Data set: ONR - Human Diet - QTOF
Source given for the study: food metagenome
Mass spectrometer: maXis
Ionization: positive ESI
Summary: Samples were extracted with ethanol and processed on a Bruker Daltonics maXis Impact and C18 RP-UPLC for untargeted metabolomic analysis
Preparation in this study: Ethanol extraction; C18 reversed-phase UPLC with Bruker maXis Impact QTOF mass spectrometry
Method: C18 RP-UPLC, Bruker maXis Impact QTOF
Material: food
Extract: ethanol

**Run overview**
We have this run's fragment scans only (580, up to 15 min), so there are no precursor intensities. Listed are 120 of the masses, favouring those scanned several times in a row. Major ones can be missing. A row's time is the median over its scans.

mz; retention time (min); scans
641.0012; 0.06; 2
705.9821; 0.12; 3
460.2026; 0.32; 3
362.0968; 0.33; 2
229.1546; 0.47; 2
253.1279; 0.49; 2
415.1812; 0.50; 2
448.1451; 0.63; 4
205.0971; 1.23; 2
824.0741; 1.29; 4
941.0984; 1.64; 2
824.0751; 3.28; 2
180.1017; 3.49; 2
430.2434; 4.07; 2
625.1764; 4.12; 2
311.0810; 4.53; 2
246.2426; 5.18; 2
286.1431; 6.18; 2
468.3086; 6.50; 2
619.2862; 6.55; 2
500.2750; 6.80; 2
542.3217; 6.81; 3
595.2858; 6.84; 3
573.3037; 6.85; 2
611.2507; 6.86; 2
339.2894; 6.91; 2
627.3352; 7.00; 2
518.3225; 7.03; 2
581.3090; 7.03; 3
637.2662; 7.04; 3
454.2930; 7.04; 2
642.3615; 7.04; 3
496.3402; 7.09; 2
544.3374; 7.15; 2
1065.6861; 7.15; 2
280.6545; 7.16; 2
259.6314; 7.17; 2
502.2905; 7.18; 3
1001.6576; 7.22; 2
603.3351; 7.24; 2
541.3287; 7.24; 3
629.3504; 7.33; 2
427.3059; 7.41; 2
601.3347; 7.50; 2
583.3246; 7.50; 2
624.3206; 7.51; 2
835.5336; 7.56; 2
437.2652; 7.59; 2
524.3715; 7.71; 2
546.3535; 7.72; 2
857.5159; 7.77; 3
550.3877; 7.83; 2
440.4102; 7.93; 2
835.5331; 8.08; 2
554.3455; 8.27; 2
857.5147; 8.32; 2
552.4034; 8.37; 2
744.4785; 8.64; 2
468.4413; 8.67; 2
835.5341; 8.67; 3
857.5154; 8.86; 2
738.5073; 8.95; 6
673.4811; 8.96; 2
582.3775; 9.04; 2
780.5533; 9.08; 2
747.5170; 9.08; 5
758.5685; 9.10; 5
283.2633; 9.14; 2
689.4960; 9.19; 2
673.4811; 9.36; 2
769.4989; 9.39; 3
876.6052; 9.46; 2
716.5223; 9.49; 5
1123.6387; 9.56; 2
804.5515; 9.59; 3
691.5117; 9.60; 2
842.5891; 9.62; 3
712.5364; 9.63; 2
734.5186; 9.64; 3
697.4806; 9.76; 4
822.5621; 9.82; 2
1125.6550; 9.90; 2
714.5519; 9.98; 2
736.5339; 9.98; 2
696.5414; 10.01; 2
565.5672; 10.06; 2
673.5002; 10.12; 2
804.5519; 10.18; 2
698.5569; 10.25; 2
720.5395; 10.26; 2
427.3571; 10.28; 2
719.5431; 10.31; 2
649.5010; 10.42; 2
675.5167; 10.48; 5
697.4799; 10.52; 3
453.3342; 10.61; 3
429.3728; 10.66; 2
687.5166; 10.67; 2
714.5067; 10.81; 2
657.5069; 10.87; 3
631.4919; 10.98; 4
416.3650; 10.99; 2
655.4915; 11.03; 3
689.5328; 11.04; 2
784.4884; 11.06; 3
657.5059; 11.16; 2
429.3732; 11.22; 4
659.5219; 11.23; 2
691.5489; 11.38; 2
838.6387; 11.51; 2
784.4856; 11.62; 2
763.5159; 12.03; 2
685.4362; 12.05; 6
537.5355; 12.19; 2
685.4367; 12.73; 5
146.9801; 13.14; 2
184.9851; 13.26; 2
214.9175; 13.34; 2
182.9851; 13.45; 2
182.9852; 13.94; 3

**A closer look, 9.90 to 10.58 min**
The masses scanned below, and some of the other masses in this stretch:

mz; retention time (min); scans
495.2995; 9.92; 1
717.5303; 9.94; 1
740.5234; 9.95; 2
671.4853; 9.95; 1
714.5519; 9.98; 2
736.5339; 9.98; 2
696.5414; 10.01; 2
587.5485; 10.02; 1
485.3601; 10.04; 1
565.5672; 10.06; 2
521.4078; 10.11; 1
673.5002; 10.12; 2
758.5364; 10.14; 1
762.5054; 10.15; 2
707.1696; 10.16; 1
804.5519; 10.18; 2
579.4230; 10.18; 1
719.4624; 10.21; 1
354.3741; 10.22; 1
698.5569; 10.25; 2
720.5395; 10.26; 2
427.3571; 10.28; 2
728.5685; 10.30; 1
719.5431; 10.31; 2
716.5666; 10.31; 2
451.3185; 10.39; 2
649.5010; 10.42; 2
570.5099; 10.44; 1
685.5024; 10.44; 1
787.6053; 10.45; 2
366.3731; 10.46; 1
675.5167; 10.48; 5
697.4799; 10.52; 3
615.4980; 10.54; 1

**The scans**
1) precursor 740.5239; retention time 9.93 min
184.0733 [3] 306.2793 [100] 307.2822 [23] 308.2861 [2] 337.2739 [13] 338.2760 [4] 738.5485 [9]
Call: Likely LNAPE 18:2/N-18:2, CCCCCC=CCC=CCCCCCCCC(=O)NCCOP(=O)(O)OCC(O)COC(=O)CCCCCCCC=CCC=CCCCCC or a close isomer (C41H74NO8P, [M+H]+). Confidence 0.73.
Peak assignments:
- 306.2793: C20H36NO+
- 337.2739: C21H37O3+

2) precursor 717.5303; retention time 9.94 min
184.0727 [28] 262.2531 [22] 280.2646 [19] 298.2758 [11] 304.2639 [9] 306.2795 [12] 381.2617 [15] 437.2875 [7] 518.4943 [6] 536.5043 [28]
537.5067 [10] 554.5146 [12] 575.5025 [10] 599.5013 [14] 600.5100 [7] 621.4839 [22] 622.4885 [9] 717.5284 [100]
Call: No confident match or formula.

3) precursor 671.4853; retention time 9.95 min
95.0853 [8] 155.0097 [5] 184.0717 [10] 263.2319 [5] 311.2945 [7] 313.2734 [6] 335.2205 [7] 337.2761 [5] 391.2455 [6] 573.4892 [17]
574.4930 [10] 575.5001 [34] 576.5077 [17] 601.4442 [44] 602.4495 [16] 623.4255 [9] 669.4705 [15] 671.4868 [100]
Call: Tentative composition C39H68NaO7+. This scan alone may not settle the call. Confidence 0.69.
Peak assignments:
- 95.0853: C7H11+
- 311.2945: C20H39O2+
- 313.2734: C19H37O3+
- 335.2205: C20H31O4+
- 391.2455: C21H36NaO5+
- 573.4892: C37H65O4+ (C2H3NaO3 lost)
- 671.4868: C39H68NaO7+ (precursor)

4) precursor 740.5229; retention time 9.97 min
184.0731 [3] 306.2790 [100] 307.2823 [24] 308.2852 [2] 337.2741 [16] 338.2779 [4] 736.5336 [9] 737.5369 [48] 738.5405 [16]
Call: Likely LNAPE 18:2/N-18:2, CCCCCC=CCC=CCCCCCCCC(=O)NCCOP(=O)(O)OCC(O)COC(=O)CCCCCCCC=CCC=CCCCCC or a close isomer (C41H74NO8P, [M+H]+). Confidence 0.70. Likely class: Glycerophospholipids.
Peak assignments:
- 306.2790: C20H36NO+
- 337.2741: C21H37O3+

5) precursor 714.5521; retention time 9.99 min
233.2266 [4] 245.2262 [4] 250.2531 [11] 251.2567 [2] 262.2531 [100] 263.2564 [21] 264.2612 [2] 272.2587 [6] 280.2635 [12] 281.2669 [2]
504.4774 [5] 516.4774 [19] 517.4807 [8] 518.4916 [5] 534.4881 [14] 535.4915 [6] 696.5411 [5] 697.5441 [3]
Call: A weak lead: HexCer 34:2;O3, C40H75NO9, [M+H]+. Confidence 0.53.
Peak assignments:
- 233.2266: C17H29+
- 250.2531: C17H32N+
- 262.2531: C18H32N+
- 272.2587: C16H34NO2+
- 280.2635: C18H34NO+
- 504.4774: C33H62NO2+
- 516.4774: C34H62NO2+
- 518.4916: C34H64NO2+
- 534.4881: C34H64NO3+
- 696.5411: C40H74NO8+ (H2O lost)

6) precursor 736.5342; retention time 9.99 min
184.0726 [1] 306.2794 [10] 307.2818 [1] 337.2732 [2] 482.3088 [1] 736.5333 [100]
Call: Elutes with scan 5, and the two masses fit one molecule, C40H75NO9, as [M+H]+ there and [M+Na]+ here. That would make the ion C40H75NNaO9+.
Peak assignments:
- 306.2794: C20H36NO+
- 337.2732: C21H37O3+
- 482.3088: C24H45NNaO7+
- 736.5333: C40H75NNaO9+ (precursor)

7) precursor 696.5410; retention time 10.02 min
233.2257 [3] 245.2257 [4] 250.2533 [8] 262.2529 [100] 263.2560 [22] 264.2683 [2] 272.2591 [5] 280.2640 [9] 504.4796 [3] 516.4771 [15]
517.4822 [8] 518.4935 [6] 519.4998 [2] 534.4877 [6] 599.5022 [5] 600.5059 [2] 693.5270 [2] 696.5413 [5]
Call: Comes out with scan 5, and together they fit one molecule, C40H75NO9, as [M+H]+ there and [M+H-H2O]+ here. The ion is then C40H74NO8+.
Peak assignments:
- 245.2257: C18H29+
- 250.2533: C17H32N+
- 262.2529: C18H32N+
- 272.2591: C16H34NO2+
- 280.2640: C18H34NO+
- 516.4771: C34H62NO2+
- 517.4822: C31H65O5+
- 518.4935: C34H64NO2+
- 534.4877: C34H64NO3+
- 599.5022: C39H67O4+
- 696.5413: C40H74NO8+ (precursor)

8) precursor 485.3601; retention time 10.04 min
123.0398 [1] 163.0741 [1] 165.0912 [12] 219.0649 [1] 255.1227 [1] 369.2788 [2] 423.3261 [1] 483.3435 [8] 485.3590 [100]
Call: By mass alone: 165.0912 C10H13O2+. Ranked ion formulas (unconfirmed): C26H49N2O6+, score 0.09.

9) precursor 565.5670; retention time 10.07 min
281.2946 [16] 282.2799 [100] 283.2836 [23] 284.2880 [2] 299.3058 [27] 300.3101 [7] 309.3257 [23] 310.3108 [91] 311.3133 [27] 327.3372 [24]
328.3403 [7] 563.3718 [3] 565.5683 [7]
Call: Tentatively N-[2-(hexadecanoylamino)ethyl]octadecanamide, CCCCCCCCCCCCCCCCCC(=O)NCCNC(=O)CCCCCCCCCCCCCCC or a related isomer (C36H72N2O2, [M+H]+). Confidence 0.52.
Peak assignments:
- 281.2946: C18H37N2+
- 282.2799: C18H36NO+
- 299.3058: C18H39N2O+
- 309.3257: C20H41N2+
- 310.3108: C20H40NO+
- 327.3372: C20H43N2O+
- 565.5683: C36H73N2O2+ (precursor)
Chance of each structure for C36H72N2O2 [M+H]+:
- 49% N-[2-(hexadecanoylamino)ethyl]octadecanamide, CCCCCCCCCCCCCCCCCC(=O)NCCNC(=O)CCCCCCCCCCCCCCC
- 51% none of these

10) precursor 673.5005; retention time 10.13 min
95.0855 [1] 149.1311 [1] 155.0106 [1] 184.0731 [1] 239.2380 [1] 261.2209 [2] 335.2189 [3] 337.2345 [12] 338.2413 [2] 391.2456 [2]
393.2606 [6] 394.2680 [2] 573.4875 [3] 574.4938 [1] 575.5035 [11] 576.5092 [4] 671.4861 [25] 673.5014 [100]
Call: Tentative composition C39H70NaO7+. Confidence 0.78.
Peak assignments:
- 95.0855: C7H11+
- 261.2209: C18H29O+
- 335.2189: C18H32NaO4+
- 337.2345: C18H34NaO4+
- 391.2456: C21H36NaO5+
- 393.2606: C21H38NaO5+
- 573.4875: C37H65O4+
- 575.5035: C37H67O4+ (C2H3NaO3 lost)
- 673.5014: C39H70NaO7+ (precursor)

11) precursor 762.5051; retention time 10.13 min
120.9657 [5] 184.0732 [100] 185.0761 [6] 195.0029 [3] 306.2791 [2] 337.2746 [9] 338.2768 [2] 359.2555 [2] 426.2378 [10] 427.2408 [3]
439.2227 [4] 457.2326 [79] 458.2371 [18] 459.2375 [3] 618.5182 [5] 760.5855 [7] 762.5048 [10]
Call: Ion formula C41H74NNaO8P+; adduct and structure open. Confidence 0.93.
Peak assignments:
- 337.2746: C21H37O3+
- 426.2378: C20H38NNaO5P+
- 457.2326: C21H39NaO7P+
- 762.5048: C41H74NNaO8P+ (precursor)

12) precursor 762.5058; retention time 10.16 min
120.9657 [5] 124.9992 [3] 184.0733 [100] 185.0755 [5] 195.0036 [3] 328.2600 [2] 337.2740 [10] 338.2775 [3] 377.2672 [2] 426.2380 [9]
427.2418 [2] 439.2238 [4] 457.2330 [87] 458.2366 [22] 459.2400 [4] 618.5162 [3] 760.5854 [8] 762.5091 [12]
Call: Ion formula C41H74NNaO8P+; adduct and structure open. Confidence 0.93.
Peak assignments:
- 337.2740: C21H37O3+
- 426.2380: C20H38NNaO5P+
- 439.2238: C23H36O6P+
- 762.5091: C41H74NNaO8P+ (precursor)

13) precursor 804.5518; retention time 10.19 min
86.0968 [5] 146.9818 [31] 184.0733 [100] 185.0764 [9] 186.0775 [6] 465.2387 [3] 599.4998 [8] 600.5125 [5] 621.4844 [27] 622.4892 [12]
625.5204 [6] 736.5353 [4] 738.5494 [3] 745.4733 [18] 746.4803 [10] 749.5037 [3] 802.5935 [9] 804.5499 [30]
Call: Ion formula C44H80NNaO8P+; adduct and structure open. Confidence 0.98.
Peak assignments:
- 86.0968: C5H12N+
- 146.9818: C2H5NaO4P+
- 599.4998: C37H68NaO4+
- 625.5204: C41H69O4+
- 804.5499: C44H80NNaO8P+ (precursor)

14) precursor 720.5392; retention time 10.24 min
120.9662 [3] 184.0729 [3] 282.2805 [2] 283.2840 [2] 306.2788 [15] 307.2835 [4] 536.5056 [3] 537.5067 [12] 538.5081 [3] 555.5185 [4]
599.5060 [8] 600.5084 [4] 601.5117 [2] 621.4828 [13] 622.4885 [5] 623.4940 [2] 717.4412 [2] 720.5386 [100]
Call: Ion formula C40H75NNaO8+; adduct and structure open. This ion alone may not settle the call.

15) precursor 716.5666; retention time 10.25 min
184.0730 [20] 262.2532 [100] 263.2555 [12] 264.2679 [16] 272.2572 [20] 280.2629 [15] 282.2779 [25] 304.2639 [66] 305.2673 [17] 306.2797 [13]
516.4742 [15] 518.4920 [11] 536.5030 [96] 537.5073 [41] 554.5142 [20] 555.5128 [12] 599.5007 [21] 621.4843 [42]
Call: C40H78NO9+; most likely C40H77NO9 as [M+H]+. No structure assigned. Confidence 0.90.
Peak assignments:
- 262.2532: C18H32N+
- 264.2679: C18H34N+
- 272.2572: C16H34NO2+
- 280.2629: C18H34NO+
- 282.2779: C18H36NO+
- 304.2639: C20H34NO+
- 306.2797: C20H36NO+
- 518.4920: C34H64NO2+
- 536.5030: C34H66NO3+
- 554.5142: C34H68NO4+
- 555.5128: C38H67O2+
- 599.5007: C39H67O4+

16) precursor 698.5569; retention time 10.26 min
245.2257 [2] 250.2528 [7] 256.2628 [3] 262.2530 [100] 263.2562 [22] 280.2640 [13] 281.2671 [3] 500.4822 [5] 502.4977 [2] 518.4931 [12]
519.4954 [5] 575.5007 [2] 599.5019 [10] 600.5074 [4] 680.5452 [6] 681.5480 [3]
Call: C40H76NO8+; most likely C40H75NO8 as [M+H]+. No structure assigned. Confidence 0.98.
Peak assignments:
- 250.2528: C17H32N+
- 262.2530: C18H32N+
- 280.2640: C18H34NO+
- 500.4822: C34H62NO+
- 518.4931: C34H64NO2+
- 599.5019: C39H67O4+
- 680.5452: C40H74NO7+ (H2O lost)

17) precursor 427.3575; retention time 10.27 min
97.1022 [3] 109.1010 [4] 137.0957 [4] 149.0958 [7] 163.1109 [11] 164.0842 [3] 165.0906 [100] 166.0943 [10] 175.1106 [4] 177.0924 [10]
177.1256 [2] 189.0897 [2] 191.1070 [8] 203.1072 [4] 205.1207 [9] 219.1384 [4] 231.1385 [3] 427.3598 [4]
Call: Ion formula C29H47O2+; adduct and structure open. Confidence 0.94.
Peak assignments:
- 109.1010: C8H13+
- 149.0958: C10H13O+
- 163.1109: C11H15O+
- 165.0906: C10H13O2+
- 175.1106: C12H15O+
- 191.1070: C12H15O2+
- 203.1072: C13H15O2+
- 219.1384: C14H19O2+
- 427.3598: C29H47O2+ (precursor)
Chance of each structure for C29H46O2 [M+H]+:
- 48% CC(C)=CCCC(C)=CCCC(C)CCCC1(C)CCc2c(C)c(O)c(C)c(C)c2O1
- 52% none of these

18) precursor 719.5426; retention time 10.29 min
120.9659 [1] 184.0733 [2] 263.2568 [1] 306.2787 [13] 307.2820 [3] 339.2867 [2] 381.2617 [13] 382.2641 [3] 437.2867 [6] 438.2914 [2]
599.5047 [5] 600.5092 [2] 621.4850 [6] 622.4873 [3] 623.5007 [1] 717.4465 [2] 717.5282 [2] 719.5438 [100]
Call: Tentative composition C39H77NO8P+. The selected precursor is its M+1 isotope peak.

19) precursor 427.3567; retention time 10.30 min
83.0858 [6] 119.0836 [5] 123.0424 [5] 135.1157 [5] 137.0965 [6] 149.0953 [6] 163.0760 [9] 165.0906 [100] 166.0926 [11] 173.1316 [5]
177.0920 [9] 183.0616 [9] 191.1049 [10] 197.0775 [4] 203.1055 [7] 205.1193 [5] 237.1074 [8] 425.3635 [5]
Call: C29H47O2+; most likely C29H46O2 as [M+H]+. No structure assigned. Confidence 0.78.
Peak assignments:
- 83.0858: C6H11+
- 137.0965: C9H13O+
- 149.0953: C10H13O+
- 163.0760: C10H11O2+
- 165.0906: C10H13O2+
- 173.1316: C13H17+
- 203.1055: C13H15O2+
Chance of each structure for C29H46O2 [M+H]+:
- 15% CC(C)=CCCC(C)=CCCC(C)CCCC1(C)CCc2c(C)c(O)c(C)c(C)c2O1
- 4% C=CC(C(C)CCC=C(C)CCCC(C)C)C1(C)CCc2c(C)c(O)c(C)c(C)c2O1
- 4% CC(C)=CCCC(C)CCCC(C)=CCCC1(C)CCc2c(C)c(O)c(C)c(C)c2O1 (in silico)
- 77% none of these

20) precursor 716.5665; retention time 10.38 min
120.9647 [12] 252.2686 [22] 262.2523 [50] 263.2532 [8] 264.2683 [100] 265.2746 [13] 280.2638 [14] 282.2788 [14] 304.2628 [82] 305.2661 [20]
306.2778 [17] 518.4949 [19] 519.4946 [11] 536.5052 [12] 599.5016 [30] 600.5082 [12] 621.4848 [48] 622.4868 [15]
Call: C40H78NO9+; most likely C40H77NO9 as [M+H]+. No structure assigned. Confidence 0.90. Likely class: Sphingolipids.
Peak assignments:
- 252.2686: C17H34N+
- 262.2523: C18H32N+
- 264.2683: C18H34N+
- 280.2638: C18H34NO+
- 282.2788: C18H36NO+
- 304.2628: C20H34NO+
- 306.2778: C20H36NO+
- 599.5016: C39H67O4+

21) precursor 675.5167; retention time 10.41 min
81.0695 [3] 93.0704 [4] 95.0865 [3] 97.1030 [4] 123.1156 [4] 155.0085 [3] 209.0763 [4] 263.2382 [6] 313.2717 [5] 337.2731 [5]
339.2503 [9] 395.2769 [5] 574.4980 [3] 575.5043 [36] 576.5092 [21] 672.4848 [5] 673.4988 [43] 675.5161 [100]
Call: Tentative composition C39H72NaO7+. Confidence 0.73.
Peak assignments:
- 81.0695: C6H9+
- 93.0704: C7H9+
- 337.2731: C21H37O3+
- 339.2503: C18H36NaO4+
- 395.2769: C21H40NaO5+
- 575.5043: C37H67O4+
- 675.5161: C39H72NaO7+ (precursor)

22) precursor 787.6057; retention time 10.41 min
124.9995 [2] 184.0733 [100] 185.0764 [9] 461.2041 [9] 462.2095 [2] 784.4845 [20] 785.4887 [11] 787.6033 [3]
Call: Tentative composition C44H85NO8P+. The selected precursor is its M+1 isotope peak. Confidence 0.87.

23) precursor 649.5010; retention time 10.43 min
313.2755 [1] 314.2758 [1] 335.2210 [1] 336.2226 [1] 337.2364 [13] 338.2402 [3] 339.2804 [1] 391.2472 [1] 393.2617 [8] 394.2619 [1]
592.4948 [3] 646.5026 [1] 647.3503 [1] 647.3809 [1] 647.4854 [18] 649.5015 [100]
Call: Tentative composition C37H70NaO7+.

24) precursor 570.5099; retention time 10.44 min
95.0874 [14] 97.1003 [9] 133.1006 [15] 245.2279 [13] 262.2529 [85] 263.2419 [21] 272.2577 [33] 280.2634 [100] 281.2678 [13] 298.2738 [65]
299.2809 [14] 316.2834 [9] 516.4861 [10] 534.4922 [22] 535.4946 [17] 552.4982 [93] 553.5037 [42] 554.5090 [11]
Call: C34H68NO5+; most likely C34H67NO5 as [M+H]+. No structure assigned. Confidence 0.98.
Peak assignments:
- 97.1003: C7H13+
- 133.1006: C10H13+
- 262.2529: C18H32N+
- 272.2577: C16H34NO2+
- 280.2634: C18H34NO+
- 298.2738: C18H36NO2+
- 316.2834: C18H38NO3+
- 552.4982: C34H66NO4+ (H2O lost)

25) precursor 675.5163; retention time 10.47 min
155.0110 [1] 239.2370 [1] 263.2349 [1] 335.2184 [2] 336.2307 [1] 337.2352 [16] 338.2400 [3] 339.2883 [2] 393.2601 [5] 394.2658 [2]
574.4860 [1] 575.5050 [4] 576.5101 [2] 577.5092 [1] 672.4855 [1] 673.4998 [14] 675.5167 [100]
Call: Tentative composition C39H72NaO7+.
Peak assignments:
- 263.2349: C16H32NaO+
- 335.2184: C18H32NaO4+
- 337.2352: C18H34NaO4+
- 339.2883: C21H39O3+
- 393.2601: C21H38NaO5+
- 675.5167: C39H72NaO7+ (precursor)

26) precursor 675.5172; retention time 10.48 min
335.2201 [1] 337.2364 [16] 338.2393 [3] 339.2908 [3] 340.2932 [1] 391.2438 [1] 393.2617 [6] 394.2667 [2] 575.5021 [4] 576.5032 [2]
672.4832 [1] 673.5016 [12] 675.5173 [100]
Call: Tentative composition C39H72NaO7+.
Peak assignments:
- 335.2201: C18H32NaO4+
- 337.2364: C20H33O4+
- 391.2438: C21H36NaO5+
- 393.2617: C21H38NaO5+
- 675.5173: C39H72NaO7+ (precursor)

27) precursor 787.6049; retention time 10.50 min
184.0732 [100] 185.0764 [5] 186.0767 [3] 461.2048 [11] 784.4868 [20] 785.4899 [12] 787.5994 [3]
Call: Ion formula C44H85NO8P+; adduct and structure open. The selected precursor is its M+1 isotope peak. Confidence 0.95.

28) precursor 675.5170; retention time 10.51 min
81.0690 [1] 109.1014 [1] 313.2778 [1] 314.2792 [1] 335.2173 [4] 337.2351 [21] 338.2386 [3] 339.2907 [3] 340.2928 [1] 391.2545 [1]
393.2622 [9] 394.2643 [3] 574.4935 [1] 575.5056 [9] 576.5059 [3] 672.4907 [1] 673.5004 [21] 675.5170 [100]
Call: Ion formula C39H72NaO7+; adduct and structure open.

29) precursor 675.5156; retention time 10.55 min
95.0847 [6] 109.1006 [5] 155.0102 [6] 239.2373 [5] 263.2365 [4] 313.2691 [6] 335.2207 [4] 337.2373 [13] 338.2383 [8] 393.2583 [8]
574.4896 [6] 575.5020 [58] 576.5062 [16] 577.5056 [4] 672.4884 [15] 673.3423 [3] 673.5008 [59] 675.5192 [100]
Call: Ion formula C39H72NaO7+; adduct and structure open.

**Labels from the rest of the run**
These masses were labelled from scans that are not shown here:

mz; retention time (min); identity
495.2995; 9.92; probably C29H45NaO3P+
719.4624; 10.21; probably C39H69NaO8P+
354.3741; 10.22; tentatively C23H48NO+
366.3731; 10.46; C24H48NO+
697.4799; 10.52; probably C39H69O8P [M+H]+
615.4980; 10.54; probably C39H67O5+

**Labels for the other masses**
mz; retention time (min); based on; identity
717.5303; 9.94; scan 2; unknown
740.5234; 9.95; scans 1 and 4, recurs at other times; likely LNAPE 18:2/N-18:2 or an isomer, C41H74NO8P [M+H]+ (perhaps background, or a peak's tail)
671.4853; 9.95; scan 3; tentatively C39H68NaO7+
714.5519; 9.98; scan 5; tentatively HexCer 34:2;O3, C40H75NO9 [M+H]+
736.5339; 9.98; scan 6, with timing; probably [M+Na]+ of the molecule that gives 714.5519 (tentatively HexCer 34:2;O3)
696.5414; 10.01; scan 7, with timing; probably [M+H-H2O]+ of the molecule that gives 714.5519 (tentatively HexCer 34:2;O3)
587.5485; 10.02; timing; probably [M+Na]+ of the molecule that gives 565.5672 (tentatively N-[2-(hexadecanoylamino)ethyl]octadecanamide or an isomer), usually a lab contaminant
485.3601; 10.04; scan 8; unknown
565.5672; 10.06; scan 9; tentatively N-[2-(hexadecanoylamino)ethyl]octadecanamide or an isomer, C36H72N2O2 [M+H]+, usually a lab contaminant
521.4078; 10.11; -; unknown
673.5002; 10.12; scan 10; tentatively C39H70NaO7+
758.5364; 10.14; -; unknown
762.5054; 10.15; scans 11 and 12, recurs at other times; C41H74NNaO8P+ (perhaps background, or a peak's tail)
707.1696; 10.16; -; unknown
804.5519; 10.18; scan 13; C44H80NNaO8P+
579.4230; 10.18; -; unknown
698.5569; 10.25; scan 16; probably C40H75NO8 [M+H]+
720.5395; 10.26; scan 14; probably C40H75NNaO8+
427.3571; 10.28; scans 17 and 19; probably C29H46O2 [M+H]+
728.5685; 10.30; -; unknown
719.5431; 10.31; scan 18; perhaps an isotope peak of C39H77NO8P+
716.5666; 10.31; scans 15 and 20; probably C40H77NO9 [M+H]+
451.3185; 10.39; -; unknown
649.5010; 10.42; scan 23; tentatively C37H70NaO7+
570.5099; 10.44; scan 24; probably C34H67NO5 [M+H]+
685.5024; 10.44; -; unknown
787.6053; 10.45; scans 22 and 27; perhaps an isotope peak of C44H85NO8P+
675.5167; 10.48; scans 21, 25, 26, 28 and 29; tentatively C39H72NaO7+

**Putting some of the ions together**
- At 9.98 min, 3 masses probably come from one molecule, tentatively HexCer 34:2;O3 (C40H75NO9): 714.5519 [M+H]+, 736.5339 [M+Na]+ and 696.5414 [M+H-H2O]+.
- At 10.06 min, 2 masses probably come from one molecule, tentatively N-[2-(hexadecanoylamino)ethyl]octadecanamide or an isomer (C36H72N2O2), usually a lab contaminant: 565.5672 [M+H]+ and 587.5485 [M+Na]+.